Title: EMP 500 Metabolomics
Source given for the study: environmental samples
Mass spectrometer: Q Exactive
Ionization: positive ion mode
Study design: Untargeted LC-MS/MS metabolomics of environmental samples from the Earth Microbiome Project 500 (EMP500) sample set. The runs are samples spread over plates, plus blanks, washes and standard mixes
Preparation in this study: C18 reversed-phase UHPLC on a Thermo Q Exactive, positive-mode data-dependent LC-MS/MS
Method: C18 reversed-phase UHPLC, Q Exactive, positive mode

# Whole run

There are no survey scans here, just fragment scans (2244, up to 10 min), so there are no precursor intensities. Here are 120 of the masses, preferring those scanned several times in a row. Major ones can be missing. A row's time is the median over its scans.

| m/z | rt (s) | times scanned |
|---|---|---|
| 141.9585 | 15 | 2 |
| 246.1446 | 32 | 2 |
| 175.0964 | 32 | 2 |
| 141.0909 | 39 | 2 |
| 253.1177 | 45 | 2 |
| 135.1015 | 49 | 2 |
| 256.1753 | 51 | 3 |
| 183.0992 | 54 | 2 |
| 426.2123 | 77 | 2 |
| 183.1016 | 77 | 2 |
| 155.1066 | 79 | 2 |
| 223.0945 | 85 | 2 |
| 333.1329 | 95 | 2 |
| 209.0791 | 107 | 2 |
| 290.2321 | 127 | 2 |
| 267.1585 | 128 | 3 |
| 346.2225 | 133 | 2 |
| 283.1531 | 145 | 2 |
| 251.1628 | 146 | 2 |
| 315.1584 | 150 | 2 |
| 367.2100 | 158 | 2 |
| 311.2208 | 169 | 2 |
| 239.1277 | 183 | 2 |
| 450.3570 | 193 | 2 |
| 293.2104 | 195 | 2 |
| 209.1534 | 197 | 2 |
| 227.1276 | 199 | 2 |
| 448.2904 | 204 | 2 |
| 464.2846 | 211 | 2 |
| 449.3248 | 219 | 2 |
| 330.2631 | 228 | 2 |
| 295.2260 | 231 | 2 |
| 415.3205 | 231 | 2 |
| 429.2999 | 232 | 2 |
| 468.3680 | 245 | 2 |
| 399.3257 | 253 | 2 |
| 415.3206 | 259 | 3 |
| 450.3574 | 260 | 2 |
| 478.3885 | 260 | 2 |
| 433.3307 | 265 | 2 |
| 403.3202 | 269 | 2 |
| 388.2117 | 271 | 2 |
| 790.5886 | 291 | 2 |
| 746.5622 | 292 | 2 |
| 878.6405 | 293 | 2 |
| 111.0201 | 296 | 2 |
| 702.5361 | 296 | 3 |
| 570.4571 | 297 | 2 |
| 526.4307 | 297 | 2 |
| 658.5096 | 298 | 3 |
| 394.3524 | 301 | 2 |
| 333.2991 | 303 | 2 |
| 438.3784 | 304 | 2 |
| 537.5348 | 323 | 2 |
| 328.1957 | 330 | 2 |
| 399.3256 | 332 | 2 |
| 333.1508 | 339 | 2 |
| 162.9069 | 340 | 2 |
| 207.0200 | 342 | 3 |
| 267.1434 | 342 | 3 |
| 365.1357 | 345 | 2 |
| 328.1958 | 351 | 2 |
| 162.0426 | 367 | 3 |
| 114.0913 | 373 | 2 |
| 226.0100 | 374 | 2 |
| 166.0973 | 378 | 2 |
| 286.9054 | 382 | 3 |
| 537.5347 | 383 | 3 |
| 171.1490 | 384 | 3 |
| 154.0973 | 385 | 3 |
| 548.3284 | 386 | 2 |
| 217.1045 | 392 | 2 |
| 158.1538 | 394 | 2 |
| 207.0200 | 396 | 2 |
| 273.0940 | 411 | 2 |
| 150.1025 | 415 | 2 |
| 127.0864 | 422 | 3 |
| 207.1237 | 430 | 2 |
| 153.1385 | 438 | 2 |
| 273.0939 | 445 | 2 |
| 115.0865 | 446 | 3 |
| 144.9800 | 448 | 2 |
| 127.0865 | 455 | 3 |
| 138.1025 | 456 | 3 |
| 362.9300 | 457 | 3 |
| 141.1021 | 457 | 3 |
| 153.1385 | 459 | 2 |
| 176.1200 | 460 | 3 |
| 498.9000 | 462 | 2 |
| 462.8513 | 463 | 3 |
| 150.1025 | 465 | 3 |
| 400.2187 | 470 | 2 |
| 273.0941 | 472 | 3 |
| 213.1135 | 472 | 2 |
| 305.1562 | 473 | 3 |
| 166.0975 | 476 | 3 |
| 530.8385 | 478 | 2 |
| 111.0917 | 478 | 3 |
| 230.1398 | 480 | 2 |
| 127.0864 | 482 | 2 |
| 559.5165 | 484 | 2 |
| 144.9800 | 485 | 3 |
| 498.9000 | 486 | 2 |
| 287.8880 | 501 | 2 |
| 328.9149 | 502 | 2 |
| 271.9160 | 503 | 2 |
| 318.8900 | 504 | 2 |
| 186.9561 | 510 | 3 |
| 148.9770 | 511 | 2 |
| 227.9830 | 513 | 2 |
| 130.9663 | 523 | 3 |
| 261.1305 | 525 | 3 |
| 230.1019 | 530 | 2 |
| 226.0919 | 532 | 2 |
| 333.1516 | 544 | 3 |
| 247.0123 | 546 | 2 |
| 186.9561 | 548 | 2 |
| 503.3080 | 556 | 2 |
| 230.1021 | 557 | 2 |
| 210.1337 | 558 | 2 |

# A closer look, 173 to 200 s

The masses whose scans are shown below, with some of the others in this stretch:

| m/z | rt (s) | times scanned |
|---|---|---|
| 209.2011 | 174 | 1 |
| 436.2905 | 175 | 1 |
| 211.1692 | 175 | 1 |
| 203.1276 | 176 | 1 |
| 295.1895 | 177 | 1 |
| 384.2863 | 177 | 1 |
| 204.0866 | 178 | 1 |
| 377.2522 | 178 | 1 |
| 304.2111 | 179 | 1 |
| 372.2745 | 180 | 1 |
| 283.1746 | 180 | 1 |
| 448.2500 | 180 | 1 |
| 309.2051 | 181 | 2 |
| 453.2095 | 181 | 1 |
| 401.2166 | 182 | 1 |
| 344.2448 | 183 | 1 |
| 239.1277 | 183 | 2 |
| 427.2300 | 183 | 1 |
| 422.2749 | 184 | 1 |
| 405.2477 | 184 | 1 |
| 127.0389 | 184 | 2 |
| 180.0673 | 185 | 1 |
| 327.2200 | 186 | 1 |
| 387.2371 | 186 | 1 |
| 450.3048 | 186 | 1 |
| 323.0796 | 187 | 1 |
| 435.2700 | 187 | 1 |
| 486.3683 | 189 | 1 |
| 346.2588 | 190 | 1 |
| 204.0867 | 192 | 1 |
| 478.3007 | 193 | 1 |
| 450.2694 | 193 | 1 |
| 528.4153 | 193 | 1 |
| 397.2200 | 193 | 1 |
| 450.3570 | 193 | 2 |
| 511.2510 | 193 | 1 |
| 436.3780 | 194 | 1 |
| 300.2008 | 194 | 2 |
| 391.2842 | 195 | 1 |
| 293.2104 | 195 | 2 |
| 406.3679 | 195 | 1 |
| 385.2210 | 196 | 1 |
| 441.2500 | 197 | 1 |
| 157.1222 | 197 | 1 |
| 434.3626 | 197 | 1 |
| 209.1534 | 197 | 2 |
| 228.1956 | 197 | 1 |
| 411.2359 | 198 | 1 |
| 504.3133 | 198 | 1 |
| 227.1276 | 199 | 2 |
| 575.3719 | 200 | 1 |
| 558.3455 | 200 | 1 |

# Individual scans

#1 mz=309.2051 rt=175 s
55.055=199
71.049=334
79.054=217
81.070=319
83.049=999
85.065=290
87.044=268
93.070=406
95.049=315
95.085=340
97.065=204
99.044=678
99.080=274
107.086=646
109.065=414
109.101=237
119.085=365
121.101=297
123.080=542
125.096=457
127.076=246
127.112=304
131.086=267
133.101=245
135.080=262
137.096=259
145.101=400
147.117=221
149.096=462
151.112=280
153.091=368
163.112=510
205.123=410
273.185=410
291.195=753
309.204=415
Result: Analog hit: FA 18:3;O2 | [M+H-H2O]+ | delta +15.9949 | +O. (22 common, 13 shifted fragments) That gives C18H29O4+. Treat the relationship as a lead only.
Peak formulas, by exact mass:
309.204: C18H29O4+ precursor
291.195: C18H27O3+ (loss of H2O)
205.123: C13H17O2+
163.112: C11H15O+
153.091: C9H13O2+
151.112: C10H15O+
149.096: C10H13O+
147.117: C11H15+
145.101: C11H13+
137.096: C9H13O+
135.080: C9H11O+
133.101: C10H13+
131.086: C10H11+
127.076: C7H11O2+
125.096: C8H13O+
123.080: C8H11O+
121.101: C9H13+
119.085: C9H11+
109.101: C8H13+
109.065: C7H9O+
107.086: C8H11+
99.080: C6H11O+
99.044: C5H7O2+
97.065: C6H9O+
95.085: C7H11+
95.049: C6H7O+
93.070: C7H9+
85.065: C5H9O+
83.049: C5H7O+
81.070: C6H9+
79.054: C6H7+
71.049: C4H7O+
55.055: C4H7+

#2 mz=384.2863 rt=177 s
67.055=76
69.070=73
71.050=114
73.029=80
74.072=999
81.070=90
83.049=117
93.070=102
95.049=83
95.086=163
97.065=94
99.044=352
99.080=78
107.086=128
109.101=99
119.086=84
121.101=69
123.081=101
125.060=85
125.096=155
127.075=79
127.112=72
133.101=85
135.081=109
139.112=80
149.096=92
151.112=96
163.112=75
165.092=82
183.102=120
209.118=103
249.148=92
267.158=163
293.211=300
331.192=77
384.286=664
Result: Ion formula probably C23H39NNaO2+. This ion alone may not settle the call.
Peak formulas, by exact mass:
384.286: C23H39NNaO2+ precursor
183.102: C11H14NNa+•
165.092: C10H13O2+
163.112: C11H15O+
151.112: C10H15O+
149.096: C10H13O+
139.112: C9H15O+
135.081: C9H11O+
133.101: C10H13+
127.112: C8H15O+
127.075: C7H11O2+
125.096: C8H13O+
125.060: C7H9O2+
123.081: C8H11O+
121.101: C9H13+
119.086: C9H11+
109.101: C8H13+
107.086: C8H11+
99.080: C6H11O+
99.044: C5H7O2+
97.065: C6H9O+
95.086: C7H11+
95.049: C6H7O+
93.070: C7H9+
83.049: C5H7O+
81.070: C6H9+
73.029: C3H5O2+
71.050: C4H7O+
69.070: C5H9+
67.055: C5H7+

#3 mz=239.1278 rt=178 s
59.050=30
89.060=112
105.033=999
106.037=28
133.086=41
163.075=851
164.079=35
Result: C13H19O4+; most likely C13H18O4 as [M+H]+. No structure assigned.
Peak formulas, by exact mass:
163.075: C10H11O2+ (loss of C3H8O2)
133.086: C6H13O3+
105.033: C7H5O+
89.060: C4H9O2+
Candidates for C13H18O4 [M+H]+, with the chance of each:
2-[2-(2-methoxyethoxy)ethoxy]-1-phenylethanone, COCCOCCOCC(=O)c1ccccc1 (0.14)
1-(2-hydroxypropoxy)propan-2-yl benzoate, CC(O)COCC(C)OC(=O)c1ccccc1 (0.09)
something else (0.77)

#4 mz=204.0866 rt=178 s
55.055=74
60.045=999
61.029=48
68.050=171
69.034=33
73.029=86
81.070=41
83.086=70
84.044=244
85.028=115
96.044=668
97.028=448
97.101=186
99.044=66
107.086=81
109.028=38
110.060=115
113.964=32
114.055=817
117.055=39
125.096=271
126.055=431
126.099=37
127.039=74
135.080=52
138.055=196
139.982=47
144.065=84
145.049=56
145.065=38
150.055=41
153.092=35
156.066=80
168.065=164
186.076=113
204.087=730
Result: The ion is C8H14NO5+.
Peak formulas, by exact mass:
204.087: C8H14NO5+ precursor
186.076: C8H12NO4+ (loss of H2O)
168.065: C8H10NO3+ (loss of 2 H2O)
156.066: C7H10NO3+ (loss of CH4O2)
150.055: C8H8NO2+ (loss of 3 H2O)
145.049: C6H9O4+ (loss of C2H5NO)
144.065: C6H10NO3+ (loss of C2H4O2)
138.055: C7H8NO2+
127.039: C6H7O3+ (loss of C2H7NO2)
126.055: C6H8NO2+ (loss of C2H6O3)
114.055: C5H8NO2+ (loss of C3H6O3)
110.060: C6H8NO+ (loss of C2H6O4)
99.044: C5H7O2+
97.101: C7H13+
97.028: C5H5O2+
96.044: C5H6NO+
85.028: C4H5O2+
84.044: C4H6NO+
83.086: C6H11+
81.070: C6H9+
73.029: C3H5O2+
68.050: C4H6N+
61.029: C2H5O2+
60.045: C2H6NO+
55.055: C4H7+

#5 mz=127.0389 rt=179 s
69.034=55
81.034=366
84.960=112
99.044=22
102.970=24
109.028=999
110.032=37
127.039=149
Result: The ion is C6H7O3+.
Peak formulas, by exact mass:
127.039: C6H7O3+ precursor
109.028: C6H5O2+ (loss of H2O)
81.034: C5H5O+ (loss of CH2O2)
69.034: C4H5O+ (loss of C2H2O2)

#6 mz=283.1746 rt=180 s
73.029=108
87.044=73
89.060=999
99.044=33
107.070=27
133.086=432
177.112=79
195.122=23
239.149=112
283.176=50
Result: [M+H]+ of Hexaethylene glycol (C12H26O7); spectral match. OCCOCCOCCOCCOCCOCCO.
Peak formulas, by exact mass:
283.176: C12H27O7+ precursor
239.149: C10H23O6+ (loss of C2H4O)
195.122: C8H19O5+ (*OCCOCCOCCOCCO)
177.112: C8H17O4+ (*CCOCCOCCOCCO)
133.086: C6H13O3+ (*CCOCCOCCO)
89.060: C4H9O2+ (*CCOCCO)
87.044: C4H7O2+

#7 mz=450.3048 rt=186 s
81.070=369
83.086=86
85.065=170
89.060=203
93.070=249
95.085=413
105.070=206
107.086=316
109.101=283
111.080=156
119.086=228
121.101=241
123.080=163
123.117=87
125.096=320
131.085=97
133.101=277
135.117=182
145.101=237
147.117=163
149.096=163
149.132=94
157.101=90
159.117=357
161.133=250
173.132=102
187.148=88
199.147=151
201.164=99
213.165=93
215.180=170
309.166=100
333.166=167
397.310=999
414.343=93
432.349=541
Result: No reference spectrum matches. No confident formula. Small ions: 173.132 C13H17+, 161.133 C12H17+, 159.117 C12H15+, 157.101 C12H13+, 149.132 C11H17+, 149.096 C10H13O+, 147.117 C11H15+, 145.101 C11H13+, 135.117 C10H15+, 133.101 C10H13+, 131.085 C10H11+, 123.117 C9H15+, 121.101 C9H13+, 119.086 C9H11+, 109.101 C8H13+, 107.086 C8H11+, 105.070 C8H9+, 95.085 C7H11+, 93.070 C7H9+, 89.060 C4H9O2+, 85.065 C5H9O+, 83.086 C6H11+, 81.070 C6H9+. Possible markers: 89.060 (polyethylene glycol unit).

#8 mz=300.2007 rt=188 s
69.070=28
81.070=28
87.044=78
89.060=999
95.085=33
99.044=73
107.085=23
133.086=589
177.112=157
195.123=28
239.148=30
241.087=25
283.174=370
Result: [M+NH4]+ of C12H26O7: Hexaethylene glycol, OCCOCCOCCOCCOCCOCCO.
Peak formulas, by exact mass:
283.174: C12H27O7+ (loss of NH3)
133.086: C6H13O3+ (*CCOCCOCCO)
99.044: C5H7O2+
89.060: C4H9O2+ (*CCOCCO)
87.044: C4H7O2+
Candidates for C12H26O7 [M+NH4]+, with the chance of each:
Hexaethylene glycol, OCCOCCOCCOCCOCCOCCO (0.93)
something else (0.07)

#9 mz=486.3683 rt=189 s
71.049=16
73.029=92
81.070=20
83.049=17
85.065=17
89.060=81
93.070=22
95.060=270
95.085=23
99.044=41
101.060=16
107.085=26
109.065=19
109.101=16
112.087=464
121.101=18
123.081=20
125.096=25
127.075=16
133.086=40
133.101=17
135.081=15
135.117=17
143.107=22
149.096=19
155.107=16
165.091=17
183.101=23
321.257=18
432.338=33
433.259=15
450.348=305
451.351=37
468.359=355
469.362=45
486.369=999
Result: C29H48N3O3+; most likely C29H47N3O3 as [M+H]+. No structure assigned. Likely class: Steroids and steroid derivatives.
Peak formulas, by exact mass:
486.369: C29H48N3O3+ precursor
468.359: C29H46N3O2+ (loss of H2O)
450.348: C29H44N3O+ (loss of 2 H2O)
432.338: C29H42N3+ (loss of 3 H2O)
183.101: C10H15O3+
149.096: C10H13O+
143.107: C8H15O2+
125.096: C8H13O+
123.081: C8H11O+
112.087: C5H10N3+
109.065: C7H9O+
107.085: C8H11+
99.044: C5H7O2+
95.085: C7H11+
95.060: C5H7N2+
93.070: C7H9+
81.070: C6H9+
73.029: C3H5O2+
Candidates for C29H47N3O3 [M+H]+, with the chance of each:
CC(CCC(=O)NCCc1cnc[nH]1)C1CCC2C3CC(O)C4CC(O)CCC4(C)C3CCC12C (in silico) (0.10)
something else (0.90)

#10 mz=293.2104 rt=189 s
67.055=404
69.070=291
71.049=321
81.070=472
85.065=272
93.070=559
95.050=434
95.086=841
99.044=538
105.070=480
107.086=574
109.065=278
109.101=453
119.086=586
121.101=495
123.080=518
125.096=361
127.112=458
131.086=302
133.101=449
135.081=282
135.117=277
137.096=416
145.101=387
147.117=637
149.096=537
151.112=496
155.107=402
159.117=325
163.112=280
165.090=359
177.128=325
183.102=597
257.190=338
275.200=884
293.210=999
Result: The ion is C18H29O3+.
Peak formulas, by exact mass:
293.210: C18H29O3+ precursor
275.200: C18H27O2+ (loss of H2O)
257.190: C18H25O+ (loss of 2 H2O)
183.102: C10H15O3+
177.128: C12H17O+
165.090: C10H13O2+
163.112: C11H15O+
159.117: C12H15+
155.107: C9H15O2+
151.112: C10H15O+
149.096: C10H13O+
147.117: C11H15+
145.101: C11H13+
137.096: C9H13O+
135.117: C10H15+
135.081: C9H11O+
133.101: C10H13+
131.086: C10H11+
127.112: C8H15O+
125.096: C8H13O+
123.080: C8H11O+
121.101: C9H13+
119.086: C9H11+
109.101: C8H13+
109.065: C7H9O+
107.086: C8H11+
105.070: C8H9+
99.044: C5H7O2+
95.086: C7H11+
95.050: C6H7O+
93.070: C7H9+
85.065: C5H9O+
81.070: C6H9+
71.049: C4H7O+
69.070: C5H9+
67.055: C5H7+

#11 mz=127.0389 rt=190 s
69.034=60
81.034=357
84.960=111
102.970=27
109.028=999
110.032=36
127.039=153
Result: The ion is C6H7O3+.
Peak formulas, by exact mass:
127.039: C6H7O3+ precursor
109.028: C6H5O2+ (loss of H2O)
81.034: C5H5O+ (loss of CH2O2)
69.034: C4H5O+ (loss of C2H2O2)

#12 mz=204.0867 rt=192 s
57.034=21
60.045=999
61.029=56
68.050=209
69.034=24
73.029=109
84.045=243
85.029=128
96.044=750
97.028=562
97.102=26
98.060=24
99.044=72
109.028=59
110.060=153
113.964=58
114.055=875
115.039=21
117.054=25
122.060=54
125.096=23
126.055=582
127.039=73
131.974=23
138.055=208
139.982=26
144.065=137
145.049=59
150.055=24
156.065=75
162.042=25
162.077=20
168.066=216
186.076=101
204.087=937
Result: The ion is C8H14NO5+.
Peak formulas, by exact mass:
204.087: C8H14NO5+ precursor
186.076: C8H12NO4+ (loss of H2O)
168.066: C8H10NO3+ (loss of 2 H2O)
156.065: C7H10NO3+ (loss of CH4O2)
145.049: C6H9O4+ (loss of C2H5NO)
144.065: C6H10NO3+ (loss of C2H4O2)
138.055: C7H8NO2+
127.039: C6H7O3+ (loss of C2H7NO2)
126.055: C6H8NO2+ (loss of C2H6O3)
122.060: C7H8NO+
114.055: C5H8NO2+ (loss of C3H6O3)
110.060: C6H8NO+ (loss of C2H6O4)
109.028: C6H5O2+
99.044: C5H7O2+
97.028: C5H5O2+
96.044: C5H6NO+
85.029: C4H5O2+
84.045: C4H6NO+
73.029: C3H5O2+
68.050: C4H6N+
61.029: C2H5O2+
60.045: C2H6NO+

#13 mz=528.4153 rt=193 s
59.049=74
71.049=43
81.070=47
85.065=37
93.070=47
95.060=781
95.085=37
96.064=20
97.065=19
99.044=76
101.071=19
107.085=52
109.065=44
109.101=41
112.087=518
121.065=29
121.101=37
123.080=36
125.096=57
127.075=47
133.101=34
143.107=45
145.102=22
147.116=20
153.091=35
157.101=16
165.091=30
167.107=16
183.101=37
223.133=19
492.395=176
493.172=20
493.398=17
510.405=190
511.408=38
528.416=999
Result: C32H54N3O3+; most likely C32H53N3O3 as [M+H]+. No structure assigned.
Peak formulas, by exact mass:
528.416: C32H54N3O3+ precursor
510.405: C32H52N3O2+ (loss of H2O)
492.395: C32H50N3O+ (loss of 2 H2O)
183.101: C10H15O3+
153.091: C9H13O2+
143.107: C8H15O2+
133.101: C10H13+
127.075: C7H11O2+
125.096: C8H13O+
123.080: C8H11O+
121.101: C9H13+
112.087: C5H10N3+
109.101: C8H13+
109.065: C7H9O+
107.085: C8H11+
99.044: C5H7O2+
95.085: C7H11+
95.060: C5H7N2+
93.070: C7H9+
85.065: C5H9O+
81.070: C6H9+
71.049: C4H7O+
59.049: C3H7O+
Candidates for C32H53N3O3 [M+H]+, with the chance of each:
CC(CCCC(C)C1CCC2C3C(O)CC4CC(O)CCC4(C)C3CCC12C)C(=O)NCCc1cnc[nH]1 (in silico) (0.07)
CCC1C(O)C2C3CCC(C(C)CC(C)C(=O)NCCc4cnc[nH]4)C3(C)CCC2C2(C)CCC(O)CC12 (in silico) (0.06)
something else (0.87)

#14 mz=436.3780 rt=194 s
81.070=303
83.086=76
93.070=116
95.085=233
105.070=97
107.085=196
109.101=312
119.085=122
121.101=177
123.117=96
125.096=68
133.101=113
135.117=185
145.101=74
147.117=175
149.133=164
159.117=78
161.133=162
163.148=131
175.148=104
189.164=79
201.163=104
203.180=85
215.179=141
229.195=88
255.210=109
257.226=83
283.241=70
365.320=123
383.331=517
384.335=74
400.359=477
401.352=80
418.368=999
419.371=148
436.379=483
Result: The ion is C27H50NO3+.
Peak formulas, by exact mass:
436.379: C27H50NO3+ precursor
418.368: C27H48NO2+ (loss of H2O)
400.359: C27H46NO+ (loss of 2 H2O)
383.331: C27H43O+ (loss of 2 H2O + NH3)
365.320: C27H41+
229.195: C17H25+
215.179: C16H23+
203.180: C15H23+
201.163: C15H21+
189.164: C14H21+
175.148: C13H19+
163.148: C12H19+
161.133: C12H17+
159.117: C12H15+
149.133: C11H17+
147.117: C11H15+
145.101: C11H13+
135.117: C10H15+
133.101: C10H13+
125.096: C8H13O+
123.117: C9H15+
121.101: C9H13+
119.085: C9H11+
109.101: C8H13+
107.085: C8H11+
105.070: C8H9+
95.085: C7H11+
93.070: C7H9+
83.086: C6H11+
81.070: C6H9+

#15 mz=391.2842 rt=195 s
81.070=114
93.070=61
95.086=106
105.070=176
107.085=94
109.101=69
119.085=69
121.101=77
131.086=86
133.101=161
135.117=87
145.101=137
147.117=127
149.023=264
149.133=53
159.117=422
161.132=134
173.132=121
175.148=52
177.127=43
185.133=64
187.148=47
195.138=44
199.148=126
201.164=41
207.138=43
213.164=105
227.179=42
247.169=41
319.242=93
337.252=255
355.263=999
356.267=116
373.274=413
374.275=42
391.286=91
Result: C24H39O4+; most likely C24H38O4 as [M+H]+. No structure assigned. Likely class: Steroids and steroid derivatives.
Peak formulas, by exact mass:
391.286: C24H39O4+ precursor
373.274: C24H37O3+ (loss of H2O)
355.263: C24H35O2+ (loss of 2 H2O)
337.252: C24H33O+ (loss of 3 H2O)
319.242: C24H31+
247.169: C16H23O2+
227.179: C17H23+
213.164: C16H21+
207.138: C13H19O2+
201.164: C15H21+
199.148: C15H19+
195.138: C12H19O2+
187.148: C14H19+
185.133: C14H17+
177.127: C12H17O+
175.148: C13H19+
173.132: C13H17+
161.132: C12H17+
159.117: C12H15+
149.133: C11H17+
149.023: C8H5O3+
147.117: C11H15+
145.101: C11H13+
135.117: C10H15+
133.101: C10H13+
131.086: C10H11+
121.101: C9H13+
119.085: C9H11+
109.101: C8H13+
107.085: C8H11+
105.070: C8H9+
95.086: C7H11+
93.070: C7H9+
81.070: C6H9+
Candidates for C24H38O4 [M+H]+, with the chance of each:
CC(CCC(=O)O)C1CCC2C3CC(=O)C4CC(O)CCC4(C)C3CCC12C (0.09)
3beta,7beta-Dihydroxychol-5-en-24-oic Acid, CC(CCC(=O)O)C1CCC2C3C(O)C=C4CC(O)CCC4(C)C3CCC12C (0.05)
something else (0.86)

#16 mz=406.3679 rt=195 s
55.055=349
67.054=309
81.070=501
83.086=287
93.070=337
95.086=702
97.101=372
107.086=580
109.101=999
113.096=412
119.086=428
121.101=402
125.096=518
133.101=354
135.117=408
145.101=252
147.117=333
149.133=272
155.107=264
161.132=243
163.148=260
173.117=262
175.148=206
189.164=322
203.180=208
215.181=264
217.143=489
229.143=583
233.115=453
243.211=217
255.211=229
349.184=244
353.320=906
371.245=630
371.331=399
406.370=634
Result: The ion is C26H48NO2+. Likely class: Steroids and steroid derivatives.
Peak formulas, by exact mass:
406.370: C26H48NO2+ precursor
371.331: C26H43O+ (loss of H2O + NH3)
353.320: C26H41+ (loss of 2 H2O + NH3)
215.181: C16H23+
203.180: C15H23+
189.164: C14H21+
175.148: C13H19+
163.148: C12H19+
161.132: C12H17+
155.107: C9H15O2+
149.133: C11H17+
147.117: C11H15+
145.101: C11H13+
135.117: C10H15+
133.101: C10H13+
125.096: C8H13O+
121.101: C9H13+
119.086: C9H11+
113.096: C7H13O+
109.101: C8H13+
107.086: C8H11+
97.101: C7H13+
95.086: C7H11+
93.070: C7H9+
83.086: C6H11+
81.070: C6H9+
67.054: C5H7+
55.055: C4H7+

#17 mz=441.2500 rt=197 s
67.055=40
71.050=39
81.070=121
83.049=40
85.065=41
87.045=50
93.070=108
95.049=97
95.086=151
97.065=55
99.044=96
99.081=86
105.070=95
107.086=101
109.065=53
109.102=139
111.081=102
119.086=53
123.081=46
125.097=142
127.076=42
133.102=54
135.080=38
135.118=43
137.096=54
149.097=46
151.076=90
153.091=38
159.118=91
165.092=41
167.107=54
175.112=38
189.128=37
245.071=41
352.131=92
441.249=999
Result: Ion formula probably C23H37O8+. May be an in-source fragment.
Peak formulas, by exact mass:
441.249: C23H37O8+ precursor
189.128: C13H17O+
175.112: C12H15O+
167.107: C10H15O2+
165.092: C10H13O2+
159.118: C12H15+
153.091: C9H13O2+
151.076: C9H11O2+
149.097: C10H13O+
137.096: C9H13O+
135.118: C10H15+
135.080: C9H11O+
133.102: C10H13+
127.076: C7H11O2+
125.097: C8H13O+
123.081: C8H11O+
119.086: C9H11+
111.081: C7H11O+
109.102: C8H13+
109.065: C7H9O+
107.086: C8H11+
105.070: C8H9+
99.081: C6H11O+
99.044: C5H7O2+
97.065: C6H9O+
95.086: C7H11+
95.049: C6H7O+
93.070: C7H9+
87.045: C4H7O2+
85.065: C5H9O+
83.049: C5H7O+
81.070: C6H9+
71.050: C4H7O+
67.055: C5H7+

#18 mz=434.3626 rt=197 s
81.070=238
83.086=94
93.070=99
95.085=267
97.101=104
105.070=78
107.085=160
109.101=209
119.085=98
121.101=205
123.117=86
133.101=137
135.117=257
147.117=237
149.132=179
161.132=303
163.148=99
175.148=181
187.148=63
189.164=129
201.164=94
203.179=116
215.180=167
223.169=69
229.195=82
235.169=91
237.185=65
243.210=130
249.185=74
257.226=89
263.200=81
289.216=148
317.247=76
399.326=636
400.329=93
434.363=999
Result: The ion is C27H48NO3+.
Peak formulas, by exact mass:
434.363: C27H48NO3+ precursor
399.326: C27H43O2+ (loss of H2O + NH3)
317.247: C21H33O2+
289.216: C19H29O2+
263.200: C17H27O2+
257.226: C19H29+
249.185: C16H25O2+
243.210: C18H27+
237.185: C15H25O2+
235.169: C15H23O2+
229.195: C17H25+
223.169: C14H23O2+
215.180: C16H23+
203.179: C15H23+
201.164: C15H21+
189.164: C14H21+
187.148: C14H19+
175.148: C13H19+
163.148: C12H19+
161.132: C12H17+
149.132: C11H17+
147.117: C11H15+
135.117: C10H15+
133.101: C10H13+
123.117: C9H15+
121.101: C9H13+
119.085: C9H11+
109.101: C8H13+
107.085: C8H11+
105.070: C8H9+
97.101: C7H13+
95.085: C7H11+
93.070: C7H9+
83.086: C6H11+
81.070: C6H9+

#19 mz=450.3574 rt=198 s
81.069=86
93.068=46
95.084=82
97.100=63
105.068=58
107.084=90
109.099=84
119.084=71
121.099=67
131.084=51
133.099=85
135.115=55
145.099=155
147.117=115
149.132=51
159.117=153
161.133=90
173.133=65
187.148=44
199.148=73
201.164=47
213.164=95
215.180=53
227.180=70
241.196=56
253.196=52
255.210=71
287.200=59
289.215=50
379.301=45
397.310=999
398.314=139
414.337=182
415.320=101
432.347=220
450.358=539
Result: The ion is C27H48NO4+. Likely class: Steroids and steroid derivatives.
Peak formulas, by exact mass:
450.358: C27H48NO4+ precursor
432.347: C27H46NO3+ (loss of H2O)
415.320: C27H43O3+ (loss of H2O + NH3)
414.337: C27H44NO2+ (loss of 2 H2O)
397.310: C27H41O2+ (loss of 2 H2O + NH3)
379.301: C27H39O+
289.215: C19H29O2+
241.196: C18H25+
227.180: C17H23+
215.180: C16H23+
213.164: C16H21+
201.164: C15H21+
199.148: C15H19+
187.148: C14H19+
173.133: C13H17+
161.133: C12H17+
159.117: C12H15+
149.132: C11H17+
147.117: C11H15+

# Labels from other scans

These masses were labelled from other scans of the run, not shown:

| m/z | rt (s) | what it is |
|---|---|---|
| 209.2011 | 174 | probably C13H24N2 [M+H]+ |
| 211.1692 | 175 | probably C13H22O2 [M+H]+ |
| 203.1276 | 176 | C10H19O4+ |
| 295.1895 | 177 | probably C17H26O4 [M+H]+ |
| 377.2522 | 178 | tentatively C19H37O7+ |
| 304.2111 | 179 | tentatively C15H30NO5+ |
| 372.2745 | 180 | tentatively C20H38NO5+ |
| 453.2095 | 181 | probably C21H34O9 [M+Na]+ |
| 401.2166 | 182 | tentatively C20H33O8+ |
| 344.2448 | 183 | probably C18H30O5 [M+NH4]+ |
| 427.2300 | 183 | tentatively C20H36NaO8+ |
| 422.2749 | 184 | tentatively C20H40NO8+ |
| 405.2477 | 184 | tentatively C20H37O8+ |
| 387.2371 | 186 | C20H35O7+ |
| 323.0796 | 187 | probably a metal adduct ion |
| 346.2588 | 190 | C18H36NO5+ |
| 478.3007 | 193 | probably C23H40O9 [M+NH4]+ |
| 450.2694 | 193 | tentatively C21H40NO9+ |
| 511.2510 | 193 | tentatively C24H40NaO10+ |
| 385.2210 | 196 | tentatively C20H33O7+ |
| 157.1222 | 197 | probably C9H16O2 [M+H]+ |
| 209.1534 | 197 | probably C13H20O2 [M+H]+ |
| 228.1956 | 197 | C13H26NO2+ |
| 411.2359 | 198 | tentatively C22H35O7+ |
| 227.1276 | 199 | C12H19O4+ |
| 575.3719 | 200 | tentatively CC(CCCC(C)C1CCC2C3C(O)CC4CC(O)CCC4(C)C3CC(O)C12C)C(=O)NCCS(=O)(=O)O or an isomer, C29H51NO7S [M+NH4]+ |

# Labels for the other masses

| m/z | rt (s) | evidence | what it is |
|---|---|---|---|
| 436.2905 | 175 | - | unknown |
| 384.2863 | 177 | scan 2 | tentatively C23H39NNaO2+ |
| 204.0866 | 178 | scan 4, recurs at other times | C8H14NO5+ (perhaps background, or a peak's tail) |
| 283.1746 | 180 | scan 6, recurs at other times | putatively Hexaethylene glycol, C12H26O7 [M+H]+, usually a lab contaminant (perhaps background, or a peak's tail) |
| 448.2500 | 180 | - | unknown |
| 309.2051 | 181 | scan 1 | C18H29O4+ |
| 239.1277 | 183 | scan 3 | probably C13H18O4 [M+H]+ |
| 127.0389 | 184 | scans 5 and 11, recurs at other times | C6H7O3+ (perhaps background, or a peak's tail) |
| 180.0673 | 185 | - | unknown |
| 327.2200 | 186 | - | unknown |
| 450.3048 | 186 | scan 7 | unknown |
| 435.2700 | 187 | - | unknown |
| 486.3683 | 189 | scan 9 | probably C29H47N3O3 [M+H]+ |
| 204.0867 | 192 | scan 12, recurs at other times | C8H14NO5+ (perhaps background, or a peak's tail) |
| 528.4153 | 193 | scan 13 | probably C32H53N3O3 [M+H]+ |
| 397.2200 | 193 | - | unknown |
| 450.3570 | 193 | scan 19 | C27H48NO4+ |
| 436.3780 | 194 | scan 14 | C27H50NO3+ |
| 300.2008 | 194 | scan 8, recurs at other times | Hexaethylene glycol, C12H26O7 [M+NH4]+, usually a lab contaminant (perhaps background, or a peak's tail) |
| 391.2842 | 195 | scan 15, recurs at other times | probably C24H38O4 [M+H]+ (perhaps background, or a peak's tail) |
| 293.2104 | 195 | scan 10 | C18H29O3+ |
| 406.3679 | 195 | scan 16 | C26H48NO2+ |
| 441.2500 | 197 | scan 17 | tentatively C23H37O8+ |
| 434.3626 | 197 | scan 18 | C27H48NO3+ |
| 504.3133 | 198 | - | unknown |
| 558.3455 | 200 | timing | probably [M+H]+ of the molecule that gives 575.3719 (C29H51NO7S) |

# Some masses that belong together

- At 200 s, 2 masses probably come from one molecule, tentatively CC(CCCC(C)C1CCC2C3C(O)CC4CC(O)CCC4(C)C3CC(O)C12C)C(=O)NCCS(=O)(=O)O or an isomer (C29H51NO7S): 575.3719 [M+NH4]+ and 558.3455 [M+H]+.